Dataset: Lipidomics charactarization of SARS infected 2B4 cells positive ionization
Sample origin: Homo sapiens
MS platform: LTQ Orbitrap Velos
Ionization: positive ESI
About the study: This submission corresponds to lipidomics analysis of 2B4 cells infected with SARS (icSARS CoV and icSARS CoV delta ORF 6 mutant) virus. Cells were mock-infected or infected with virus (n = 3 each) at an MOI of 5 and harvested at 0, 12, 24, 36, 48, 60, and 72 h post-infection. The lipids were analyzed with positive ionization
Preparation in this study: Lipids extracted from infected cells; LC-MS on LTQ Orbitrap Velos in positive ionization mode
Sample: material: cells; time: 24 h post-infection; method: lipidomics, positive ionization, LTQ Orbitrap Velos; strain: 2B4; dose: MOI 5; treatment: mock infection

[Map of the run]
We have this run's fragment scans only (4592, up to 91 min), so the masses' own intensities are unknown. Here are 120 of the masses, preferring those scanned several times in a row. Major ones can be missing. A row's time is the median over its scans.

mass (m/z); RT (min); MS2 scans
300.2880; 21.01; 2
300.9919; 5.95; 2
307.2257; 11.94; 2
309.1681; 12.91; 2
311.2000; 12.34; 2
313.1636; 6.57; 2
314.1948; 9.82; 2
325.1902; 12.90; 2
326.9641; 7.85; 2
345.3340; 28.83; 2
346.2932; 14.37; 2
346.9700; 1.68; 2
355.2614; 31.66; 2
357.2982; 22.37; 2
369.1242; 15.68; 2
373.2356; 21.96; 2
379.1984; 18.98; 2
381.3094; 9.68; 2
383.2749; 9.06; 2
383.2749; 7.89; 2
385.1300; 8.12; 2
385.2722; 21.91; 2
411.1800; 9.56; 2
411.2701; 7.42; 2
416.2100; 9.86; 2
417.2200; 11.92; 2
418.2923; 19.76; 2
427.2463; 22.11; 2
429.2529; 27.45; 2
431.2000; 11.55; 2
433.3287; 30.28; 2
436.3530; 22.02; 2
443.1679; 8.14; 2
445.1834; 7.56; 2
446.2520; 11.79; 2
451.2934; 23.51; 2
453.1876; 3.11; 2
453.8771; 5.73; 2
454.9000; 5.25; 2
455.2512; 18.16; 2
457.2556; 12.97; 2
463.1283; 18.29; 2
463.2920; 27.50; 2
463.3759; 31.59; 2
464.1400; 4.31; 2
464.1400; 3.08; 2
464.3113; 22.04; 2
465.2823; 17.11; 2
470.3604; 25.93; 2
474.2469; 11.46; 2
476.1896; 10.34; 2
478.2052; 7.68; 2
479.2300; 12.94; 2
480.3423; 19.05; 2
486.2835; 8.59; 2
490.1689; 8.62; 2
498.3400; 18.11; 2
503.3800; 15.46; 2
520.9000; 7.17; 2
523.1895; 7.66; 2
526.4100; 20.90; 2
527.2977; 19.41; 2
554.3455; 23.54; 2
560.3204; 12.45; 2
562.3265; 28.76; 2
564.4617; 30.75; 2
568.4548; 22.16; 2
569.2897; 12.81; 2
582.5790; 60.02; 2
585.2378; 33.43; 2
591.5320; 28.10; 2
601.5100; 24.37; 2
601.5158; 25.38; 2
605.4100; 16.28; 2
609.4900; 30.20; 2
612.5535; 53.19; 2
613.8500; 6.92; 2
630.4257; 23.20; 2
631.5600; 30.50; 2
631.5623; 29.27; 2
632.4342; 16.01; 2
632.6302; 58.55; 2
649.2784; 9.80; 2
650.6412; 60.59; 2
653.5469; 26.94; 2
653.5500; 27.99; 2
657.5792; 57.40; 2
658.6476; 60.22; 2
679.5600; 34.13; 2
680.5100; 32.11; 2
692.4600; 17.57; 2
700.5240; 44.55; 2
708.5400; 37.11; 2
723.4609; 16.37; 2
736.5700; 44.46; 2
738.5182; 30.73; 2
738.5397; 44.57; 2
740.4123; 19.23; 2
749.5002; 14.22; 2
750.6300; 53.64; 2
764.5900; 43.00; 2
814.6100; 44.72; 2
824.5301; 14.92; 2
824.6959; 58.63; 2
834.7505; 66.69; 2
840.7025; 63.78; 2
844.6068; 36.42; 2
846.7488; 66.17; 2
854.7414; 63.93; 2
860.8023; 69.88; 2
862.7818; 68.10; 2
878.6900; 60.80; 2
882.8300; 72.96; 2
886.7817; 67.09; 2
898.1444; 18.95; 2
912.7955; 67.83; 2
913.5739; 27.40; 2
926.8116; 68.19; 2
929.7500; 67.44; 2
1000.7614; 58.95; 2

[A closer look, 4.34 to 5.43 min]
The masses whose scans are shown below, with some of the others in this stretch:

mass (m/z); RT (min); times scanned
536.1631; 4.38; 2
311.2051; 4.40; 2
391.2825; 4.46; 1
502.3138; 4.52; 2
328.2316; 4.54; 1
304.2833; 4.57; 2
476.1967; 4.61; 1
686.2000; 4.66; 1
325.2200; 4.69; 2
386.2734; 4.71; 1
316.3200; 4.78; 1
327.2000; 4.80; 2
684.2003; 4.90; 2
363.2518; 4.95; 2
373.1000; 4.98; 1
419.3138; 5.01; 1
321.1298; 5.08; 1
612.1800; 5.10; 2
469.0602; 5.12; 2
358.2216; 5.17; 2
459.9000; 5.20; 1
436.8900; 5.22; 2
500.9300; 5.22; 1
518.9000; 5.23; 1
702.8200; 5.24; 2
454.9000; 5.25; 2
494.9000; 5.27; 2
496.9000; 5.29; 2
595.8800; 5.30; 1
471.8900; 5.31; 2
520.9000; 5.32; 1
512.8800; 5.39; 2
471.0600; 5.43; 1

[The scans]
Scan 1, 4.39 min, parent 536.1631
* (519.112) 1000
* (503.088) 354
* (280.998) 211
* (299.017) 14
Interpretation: Likely siloxane background ion. A better scan would help confirm this.

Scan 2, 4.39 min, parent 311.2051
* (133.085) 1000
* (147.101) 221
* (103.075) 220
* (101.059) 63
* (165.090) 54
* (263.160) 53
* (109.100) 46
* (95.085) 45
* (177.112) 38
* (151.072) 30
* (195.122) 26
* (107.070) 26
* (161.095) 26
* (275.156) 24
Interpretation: C14H31O7+; most likely C14H30O7 as [M+H]+. No structure assigned.
Ranked candidates for C14H30O7 [M+H]+: COCCOCCOCCOCCOCCOCCOC 0.24; OCCCOCCOCCOCCOCCOCCCO 0.06; CC(O)COC(C)COCCOCCOCCOCCO (in silico) 0.03; CC(O)COCCOCCOCCOCCOCC(C)O (in silico) 0.03; none of these 0.64
Peak formulas, by exact mass: 95.085 C7H11+; 101.059 C5H9O2+; 103.075 C5H11O2+; 109.100 C8H13+; 133.085 C6H13O3+; 147.101 C7H15O3+; 165.090 C10H13O2+

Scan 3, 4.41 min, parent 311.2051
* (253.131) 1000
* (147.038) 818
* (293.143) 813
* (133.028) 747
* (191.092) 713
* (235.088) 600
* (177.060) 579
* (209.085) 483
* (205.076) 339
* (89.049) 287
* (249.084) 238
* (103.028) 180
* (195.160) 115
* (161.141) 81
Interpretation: Tentative composition C14H31O7+. A better scan would help confirm this. Some main peaks are unassigned, so the spectrum may be mixed.

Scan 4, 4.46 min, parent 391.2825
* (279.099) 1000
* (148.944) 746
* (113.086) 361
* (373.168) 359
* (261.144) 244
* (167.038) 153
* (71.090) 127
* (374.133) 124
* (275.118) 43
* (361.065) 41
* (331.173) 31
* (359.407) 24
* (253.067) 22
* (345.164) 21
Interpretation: Tentative composition C24H39O4+. A better scan would help confirm this. Some main peaks are unassigned, so the spectrum may be mixed.

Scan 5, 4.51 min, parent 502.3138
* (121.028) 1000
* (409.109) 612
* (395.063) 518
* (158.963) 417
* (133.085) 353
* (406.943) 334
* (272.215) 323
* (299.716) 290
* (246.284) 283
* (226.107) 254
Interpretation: Tentative composition C29H44NO6+. A better scan would help confirm this.

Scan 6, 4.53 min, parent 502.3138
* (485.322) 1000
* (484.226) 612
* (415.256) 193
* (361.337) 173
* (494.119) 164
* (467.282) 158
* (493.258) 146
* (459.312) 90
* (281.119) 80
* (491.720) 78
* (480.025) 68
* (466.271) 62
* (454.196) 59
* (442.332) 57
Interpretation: Tentative composition C29H44NO6+. A better scan would help confirm this. Some main peaks are unassigned, so the spectrum may be mixed.

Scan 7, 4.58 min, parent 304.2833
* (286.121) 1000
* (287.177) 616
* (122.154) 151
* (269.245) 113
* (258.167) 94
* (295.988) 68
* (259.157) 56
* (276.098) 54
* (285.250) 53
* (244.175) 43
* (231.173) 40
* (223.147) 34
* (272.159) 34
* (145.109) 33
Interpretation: Ion formula C17H38NO3+; adduct and structure open. A better scan would help confirm this. Some main peaks are unassigned, so the spectrum may be mixed.

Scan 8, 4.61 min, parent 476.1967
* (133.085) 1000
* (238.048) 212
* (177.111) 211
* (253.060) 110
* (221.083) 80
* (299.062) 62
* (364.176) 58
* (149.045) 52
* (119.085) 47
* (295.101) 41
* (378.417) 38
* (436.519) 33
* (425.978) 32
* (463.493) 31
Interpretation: Small ions: 149.045 C6H5N4O+, 133.085 C6H13O3+. Ranked ion formulas (unconfirmed): C18H30N5O10+, score 0.15.

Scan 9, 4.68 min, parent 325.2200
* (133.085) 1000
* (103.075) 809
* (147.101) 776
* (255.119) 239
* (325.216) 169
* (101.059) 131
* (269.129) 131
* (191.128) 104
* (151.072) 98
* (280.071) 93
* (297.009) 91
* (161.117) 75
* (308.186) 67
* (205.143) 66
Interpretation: C15H33O7+; most likely C15H32O7 as [M+H]+. No structure assigned.
Ranked candidates for C15H32O7 [M+H]+: CCOCCOCCOCCOCCOCCOCCOC 0.27; COCCOCCOCCCOCCOCCOCCOC (in silico) 0.05; none of these 0.68
Peak formulas, by exact mass: 101.059 C5H9O2+; 103.075 C5H11O2+; 133.085 C6H13O3+; 147.101 C7H15O3+; 161.117 C8H17O3+; 191.128 C9H19O4+; 205.143 C10H21O4+

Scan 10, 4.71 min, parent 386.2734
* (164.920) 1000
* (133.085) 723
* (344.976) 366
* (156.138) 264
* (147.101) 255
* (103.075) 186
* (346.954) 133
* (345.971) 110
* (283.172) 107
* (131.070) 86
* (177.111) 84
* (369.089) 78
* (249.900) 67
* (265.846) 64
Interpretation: Tentative composition C17H40NO8+.

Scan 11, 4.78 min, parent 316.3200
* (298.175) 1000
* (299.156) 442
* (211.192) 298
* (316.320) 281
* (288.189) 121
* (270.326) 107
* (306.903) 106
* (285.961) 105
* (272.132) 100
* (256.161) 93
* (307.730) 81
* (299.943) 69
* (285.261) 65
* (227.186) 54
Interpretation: Tentative composition C19H42NO2+. A better scan would help confirm this. Some main peaks are unassigned, so the spectrum may be mixed.

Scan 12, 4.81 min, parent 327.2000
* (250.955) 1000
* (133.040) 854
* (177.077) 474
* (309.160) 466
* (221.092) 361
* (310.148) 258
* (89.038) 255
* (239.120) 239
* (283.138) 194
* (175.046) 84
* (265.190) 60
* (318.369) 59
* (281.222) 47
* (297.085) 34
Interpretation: Ion formula C14H31O8+; adduct and structure open. A better scan would help confirm this. Some main peaks are unassigned, so the spectrum may be mixed.

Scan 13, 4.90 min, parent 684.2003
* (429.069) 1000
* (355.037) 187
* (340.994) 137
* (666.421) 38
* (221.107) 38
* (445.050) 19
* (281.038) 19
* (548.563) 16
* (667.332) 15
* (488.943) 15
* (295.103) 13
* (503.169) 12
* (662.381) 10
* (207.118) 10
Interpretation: Likely siloxane background ion. A better scan would help confirm this.

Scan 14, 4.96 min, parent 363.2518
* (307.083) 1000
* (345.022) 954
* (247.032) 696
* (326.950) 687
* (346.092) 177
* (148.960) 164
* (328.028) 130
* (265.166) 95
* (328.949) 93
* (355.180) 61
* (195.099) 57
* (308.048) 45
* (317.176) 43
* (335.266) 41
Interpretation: Tentative composition C22H35O4+. A better scan would help confirm this. Some main peaks are unassigned, so the spectrum may be mixed.

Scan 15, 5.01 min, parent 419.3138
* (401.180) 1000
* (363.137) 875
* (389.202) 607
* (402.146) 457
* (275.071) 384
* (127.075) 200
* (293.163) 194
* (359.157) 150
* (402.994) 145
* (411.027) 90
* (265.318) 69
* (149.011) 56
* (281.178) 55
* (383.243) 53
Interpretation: Tentative composition C26H43O4+. Some main peaks are unassigned, so the spectrum may be mixed.

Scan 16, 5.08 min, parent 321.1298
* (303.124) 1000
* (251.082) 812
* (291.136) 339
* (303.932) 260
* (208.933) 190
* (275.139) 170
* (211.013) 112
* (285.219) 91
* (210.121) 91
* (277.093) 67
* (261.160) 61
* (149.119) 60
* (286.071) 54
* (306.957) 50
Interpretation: Tentative composition C15H22NaO6+. A better scan would help confirm this. Some main peaks are unassigned, so the spectrum may be mixed.

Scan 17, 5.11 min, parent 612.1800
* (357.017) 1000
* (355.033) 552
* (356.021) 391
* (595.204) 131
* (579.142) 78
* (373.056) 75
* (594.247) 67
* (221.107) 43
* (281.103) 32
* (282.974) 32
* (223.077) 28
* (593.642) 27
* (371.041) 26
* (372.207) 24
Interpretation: Likely siloxane background ion. A better scan would help confirm this.

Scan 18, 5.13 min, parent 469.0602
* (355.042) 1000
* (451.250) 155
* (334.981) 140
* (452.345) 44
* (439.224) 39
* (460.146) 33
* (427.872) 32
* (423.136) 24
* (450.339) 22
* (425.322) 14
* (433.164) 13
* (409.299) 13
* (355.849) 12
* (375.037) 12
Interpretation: Ranked ion formulas (unconfirmed): C19H17O14+, score 0.23; C20H21O9S2+, score 0.13.

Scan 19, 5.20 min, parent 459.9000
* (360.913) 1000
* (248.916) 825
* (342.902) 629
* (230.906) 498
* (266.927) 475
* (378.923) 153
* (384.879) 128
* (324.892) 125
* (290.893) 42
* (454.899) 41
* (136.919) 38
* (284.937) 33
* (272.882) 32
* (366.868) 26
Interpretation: Likely inorganic or metal-containing ion.

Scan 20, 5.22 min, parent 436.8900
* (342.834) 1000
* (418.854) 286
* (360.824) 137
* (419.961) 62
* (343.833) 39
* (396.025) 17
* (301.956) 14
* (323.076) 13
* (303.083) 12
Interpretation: Likely inorganic or metal-containing ion.

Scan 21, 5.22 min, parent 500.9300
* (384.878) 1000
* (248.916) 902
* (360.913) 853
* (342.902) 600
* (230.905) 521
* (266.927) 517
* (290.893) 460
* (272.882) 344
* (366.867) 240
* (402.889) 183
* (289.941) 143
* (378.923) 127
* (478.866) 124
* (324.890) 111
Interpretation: Likely inorganic or metal-containing ion.

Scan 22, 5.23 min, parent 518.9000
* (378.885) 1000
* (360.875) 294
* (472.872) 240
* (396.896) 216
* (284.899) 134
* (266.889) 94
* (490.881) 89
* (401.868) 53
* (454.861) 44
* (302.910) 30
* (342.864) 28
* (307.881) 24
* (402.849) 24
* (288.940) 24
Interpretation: Likely inorganic or metal-containing ion.

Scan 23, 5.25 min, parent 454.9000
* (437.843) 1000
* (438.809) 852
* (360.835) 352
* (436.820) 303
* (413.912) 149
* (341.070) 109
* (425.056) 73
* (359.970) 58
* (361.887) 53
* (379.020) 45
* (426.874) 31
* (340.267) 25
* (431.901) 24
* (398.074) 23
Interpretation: Likely inorganic or metal-containing ion. A better scan would help confirm this.

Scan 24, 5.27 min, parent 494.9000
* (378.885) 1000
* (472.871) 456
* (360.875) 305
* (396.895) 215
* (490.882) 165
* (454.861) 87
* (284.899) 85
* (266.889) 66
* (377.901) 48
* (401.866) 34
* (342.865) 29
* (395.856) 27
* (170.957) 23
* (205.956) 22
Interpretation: Likely inorganic or metal-containing ion.

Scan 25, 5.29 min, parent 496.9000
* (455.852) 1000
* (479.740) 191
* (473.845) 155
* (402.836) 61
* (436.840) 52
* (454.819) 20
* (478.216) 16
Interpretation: Likely inorganic or metal-containing ion.

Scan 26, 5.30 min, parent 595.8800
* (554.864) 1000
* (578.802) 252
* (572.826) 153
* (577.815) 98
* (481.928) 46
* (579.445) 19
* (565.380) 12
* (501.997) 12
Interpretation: Likely inorganic or metal-containing ion.

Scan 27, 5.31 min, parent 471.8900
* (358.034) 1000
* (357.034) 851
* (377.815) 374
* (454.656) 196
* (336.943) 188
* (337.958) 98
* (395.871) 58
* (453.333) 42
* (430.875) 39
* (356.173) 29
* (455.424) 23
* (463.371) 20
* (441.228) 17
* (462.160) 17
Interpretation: Likely inorganic or metal-containing ion. A better scan would help confirm this.

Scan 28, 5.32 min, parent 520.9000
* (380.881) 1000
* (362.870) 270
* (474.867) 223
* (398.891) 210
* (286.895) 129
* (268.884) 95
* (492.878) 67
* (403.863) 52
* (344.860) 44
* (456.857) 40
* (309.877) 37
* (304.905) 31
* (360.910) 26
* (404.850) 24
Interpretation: Likely inorganic or metal-containing ion.

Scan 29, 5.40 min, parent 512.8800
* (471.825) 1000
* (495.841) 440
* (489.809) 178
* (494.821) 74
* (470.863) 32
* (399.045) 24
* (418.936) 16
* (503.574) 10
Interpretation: Likely inorganic or metal-containing ion.

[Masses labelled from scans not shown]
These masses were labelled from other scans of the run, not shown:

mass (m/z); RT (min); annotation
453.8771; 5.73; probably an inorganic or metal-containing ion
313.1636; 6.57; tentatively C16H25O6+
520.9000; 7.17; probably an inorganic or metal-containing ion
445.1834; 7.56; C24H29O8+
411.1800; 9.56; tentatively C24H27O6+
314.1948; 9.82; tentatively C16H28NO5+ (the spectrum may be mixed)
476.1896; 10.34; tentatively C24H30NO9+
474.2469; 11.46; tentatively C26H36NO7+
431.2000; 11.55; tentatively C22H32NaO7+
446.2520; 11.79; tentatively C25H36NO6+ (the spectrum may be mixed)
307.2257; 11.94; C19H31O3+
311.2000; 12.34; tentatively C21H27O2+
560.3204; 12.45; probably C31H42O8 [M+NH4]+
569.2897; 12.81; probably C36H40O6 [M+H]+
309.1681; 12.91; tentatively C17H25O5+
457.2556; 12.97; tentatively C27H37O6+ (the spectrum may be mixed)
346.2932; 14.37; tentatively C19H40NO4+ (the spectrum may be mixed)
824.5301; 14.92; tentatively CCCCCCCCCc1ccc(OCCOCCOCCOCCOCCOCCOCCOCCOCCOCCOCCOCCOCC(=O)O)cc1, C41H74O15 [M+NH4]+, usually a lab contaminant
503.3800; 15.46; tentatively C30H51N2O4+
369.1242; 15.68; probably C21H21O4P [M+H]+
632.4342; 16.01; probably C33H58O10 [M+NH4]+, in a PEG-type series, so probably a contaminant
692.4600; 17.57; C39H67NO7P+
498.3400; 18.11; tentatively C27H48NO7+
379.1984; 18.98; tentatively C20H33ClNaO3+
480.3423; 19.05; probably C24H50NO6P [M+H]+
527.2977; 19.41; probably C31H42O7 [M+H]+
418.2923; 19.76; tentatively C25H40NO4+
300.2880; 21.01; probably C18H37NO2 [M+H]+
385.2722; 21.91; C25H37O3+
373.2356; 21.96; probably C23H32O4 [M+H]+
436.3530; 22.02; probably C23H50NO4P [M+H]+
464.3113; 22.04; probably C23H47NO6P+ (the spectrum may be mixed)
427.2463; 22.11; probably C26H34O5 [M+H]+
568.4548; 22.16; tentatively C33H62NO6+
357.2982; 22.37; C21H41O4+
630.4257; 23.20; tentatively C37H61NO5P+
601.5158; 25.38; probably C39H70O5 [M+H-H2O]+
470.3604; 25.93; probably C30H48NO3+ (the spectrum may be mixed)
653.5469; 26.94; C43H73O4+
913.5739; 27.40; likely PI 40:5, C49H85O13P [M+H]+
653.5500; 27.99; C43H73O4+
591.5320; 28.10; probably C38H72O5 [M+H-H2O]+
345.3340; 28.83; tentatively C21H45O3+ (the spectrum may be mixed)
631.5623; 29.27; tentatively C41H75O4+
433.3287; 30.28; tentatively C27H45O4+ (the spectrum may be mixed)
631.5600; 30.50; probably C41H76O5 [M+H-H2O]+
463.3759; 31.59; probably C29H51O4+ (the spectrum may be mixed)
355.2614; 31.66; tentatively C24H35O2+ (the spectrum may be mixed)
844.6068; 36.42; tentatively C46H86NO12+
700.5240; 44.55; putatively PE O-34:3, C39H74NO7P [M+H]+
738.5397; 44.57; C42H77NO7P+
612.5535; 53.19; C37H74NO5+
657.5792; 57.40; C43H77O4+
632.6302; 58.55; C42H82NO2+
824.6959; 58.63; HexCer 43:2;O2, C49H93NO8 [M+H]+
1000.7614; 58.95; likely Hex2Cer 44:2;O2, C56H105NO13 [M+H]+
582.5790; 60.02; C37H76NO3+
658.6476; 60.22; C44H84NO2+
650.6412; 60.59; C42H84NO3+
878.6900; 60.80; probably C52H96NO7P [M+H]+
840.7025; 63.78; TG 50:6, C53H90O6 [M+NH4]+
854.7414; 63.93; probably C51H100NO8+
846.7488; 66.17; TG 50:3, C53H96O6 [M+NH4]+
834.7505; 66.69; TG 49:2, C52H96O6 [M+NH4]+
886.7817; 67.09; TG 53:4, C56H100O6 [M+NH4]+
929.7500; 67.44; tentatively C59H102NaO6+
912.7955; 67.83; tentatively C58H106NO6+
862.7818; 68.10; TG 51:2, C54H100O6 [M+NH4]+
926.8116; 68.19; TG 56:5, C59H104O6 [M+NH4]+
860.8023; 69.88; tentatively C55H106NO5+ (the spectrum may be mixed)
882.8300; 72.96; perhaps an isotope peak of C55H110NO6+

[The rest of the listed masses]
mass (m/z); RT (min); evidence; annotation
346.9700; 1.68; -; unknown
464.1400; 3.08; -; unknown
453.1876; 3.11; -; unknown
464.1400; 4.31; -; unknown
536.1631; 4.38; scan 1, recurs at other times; probably a siloxane background ion (perhaps background, or a peak's tail)
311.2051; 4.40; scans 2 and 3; probably C14H30O7 [M+H]+
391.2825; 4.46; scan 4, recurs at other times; tentatively C24H39O4+ (the spectrum may be mixed) (perhaps background, or a peak's tail)
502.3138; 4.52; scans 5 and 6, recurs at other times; tentatively C29H44NO6+ (perhaps background, or a peak's tail)
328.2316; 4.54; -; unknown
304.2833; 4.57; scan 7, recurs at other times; probably C17H38NO3+ (the spectrum may be mixed) (perhaps background, or a peak's tail)
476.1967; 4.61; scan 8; unknown
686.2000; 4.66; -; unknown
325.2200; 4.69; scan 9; probably C15H32O7 [M+H]+
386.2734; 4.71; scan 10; tentatively C17H40NO8+
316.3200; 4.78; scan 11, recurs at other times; tentatively C19H42NO2+ (the spectrum may be mixed) (perhaps background, or a peak's tail)
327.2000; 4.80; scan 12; probably C14H31O8+ (the spectrum may be mixed)
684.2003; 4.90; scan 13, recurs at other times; probably a siloxane background ion (perhaps background, or a peak's tail)
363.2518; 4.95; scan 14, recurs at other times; tentatively C22H35O4+ (the spectrum may be mixed) (perhaps background, or a peak's tail)
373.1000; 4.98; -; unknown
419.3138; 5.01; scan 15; tentatively C26H43O4+ (the spectrum may be mixed)
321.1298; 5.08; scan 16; tentatively C15H22NaO6+ (the spectrum may be mixed)
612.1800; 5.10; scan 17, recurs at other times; probably a siloxane background ion (perhaps background, or a peak's tail)
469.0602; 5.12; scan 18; unknown
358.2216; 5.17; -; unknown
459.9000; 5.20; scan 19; probably an inorganic or metal-containing ion
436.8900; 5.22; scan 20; probably an inorganic or metal-containing ion
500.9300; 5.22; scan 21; probably an inorganic or metal-containing ion
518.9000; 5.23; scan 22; probably an inorganic or metal-containing ion
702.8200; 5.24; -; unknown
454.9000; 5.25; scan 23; probably an inorganic or metal-containing ion
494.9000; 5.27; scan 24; probably an inorganic or metal-containing ion
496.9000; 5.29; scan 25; probably an inorganic or metal-containing ion
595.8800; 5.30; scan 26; probably an inorganic or metal-containing ion
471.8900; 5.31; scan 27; probably an inorganic or metal-containing ion
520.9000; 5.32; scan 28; probably an inorganic or metal-containing ion
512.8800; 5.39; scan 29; probably an inorganic or metal-containing ion
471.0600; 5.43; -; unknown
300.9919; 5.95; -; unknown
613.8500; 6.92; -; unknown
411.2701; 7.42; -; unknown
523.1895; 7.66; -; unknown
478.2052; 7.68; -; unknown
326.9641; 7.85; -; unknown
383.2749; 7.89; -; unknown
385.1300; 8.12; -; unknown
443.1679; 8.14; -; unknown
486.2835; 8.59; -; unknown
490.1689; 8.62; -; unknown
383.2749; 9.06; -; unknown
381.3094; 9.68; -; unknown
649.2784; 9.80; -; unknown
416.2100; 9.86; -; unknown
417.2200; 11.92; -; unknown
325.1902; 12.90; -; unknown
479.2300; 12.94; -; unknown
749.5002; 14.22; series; likely a PEG-type polymer or detergent, one of a series with steps of C2H4O
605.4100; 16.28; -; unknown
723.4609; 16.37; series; likely a PEG-type polymer or detergent, one of a series with steps of C2H4O
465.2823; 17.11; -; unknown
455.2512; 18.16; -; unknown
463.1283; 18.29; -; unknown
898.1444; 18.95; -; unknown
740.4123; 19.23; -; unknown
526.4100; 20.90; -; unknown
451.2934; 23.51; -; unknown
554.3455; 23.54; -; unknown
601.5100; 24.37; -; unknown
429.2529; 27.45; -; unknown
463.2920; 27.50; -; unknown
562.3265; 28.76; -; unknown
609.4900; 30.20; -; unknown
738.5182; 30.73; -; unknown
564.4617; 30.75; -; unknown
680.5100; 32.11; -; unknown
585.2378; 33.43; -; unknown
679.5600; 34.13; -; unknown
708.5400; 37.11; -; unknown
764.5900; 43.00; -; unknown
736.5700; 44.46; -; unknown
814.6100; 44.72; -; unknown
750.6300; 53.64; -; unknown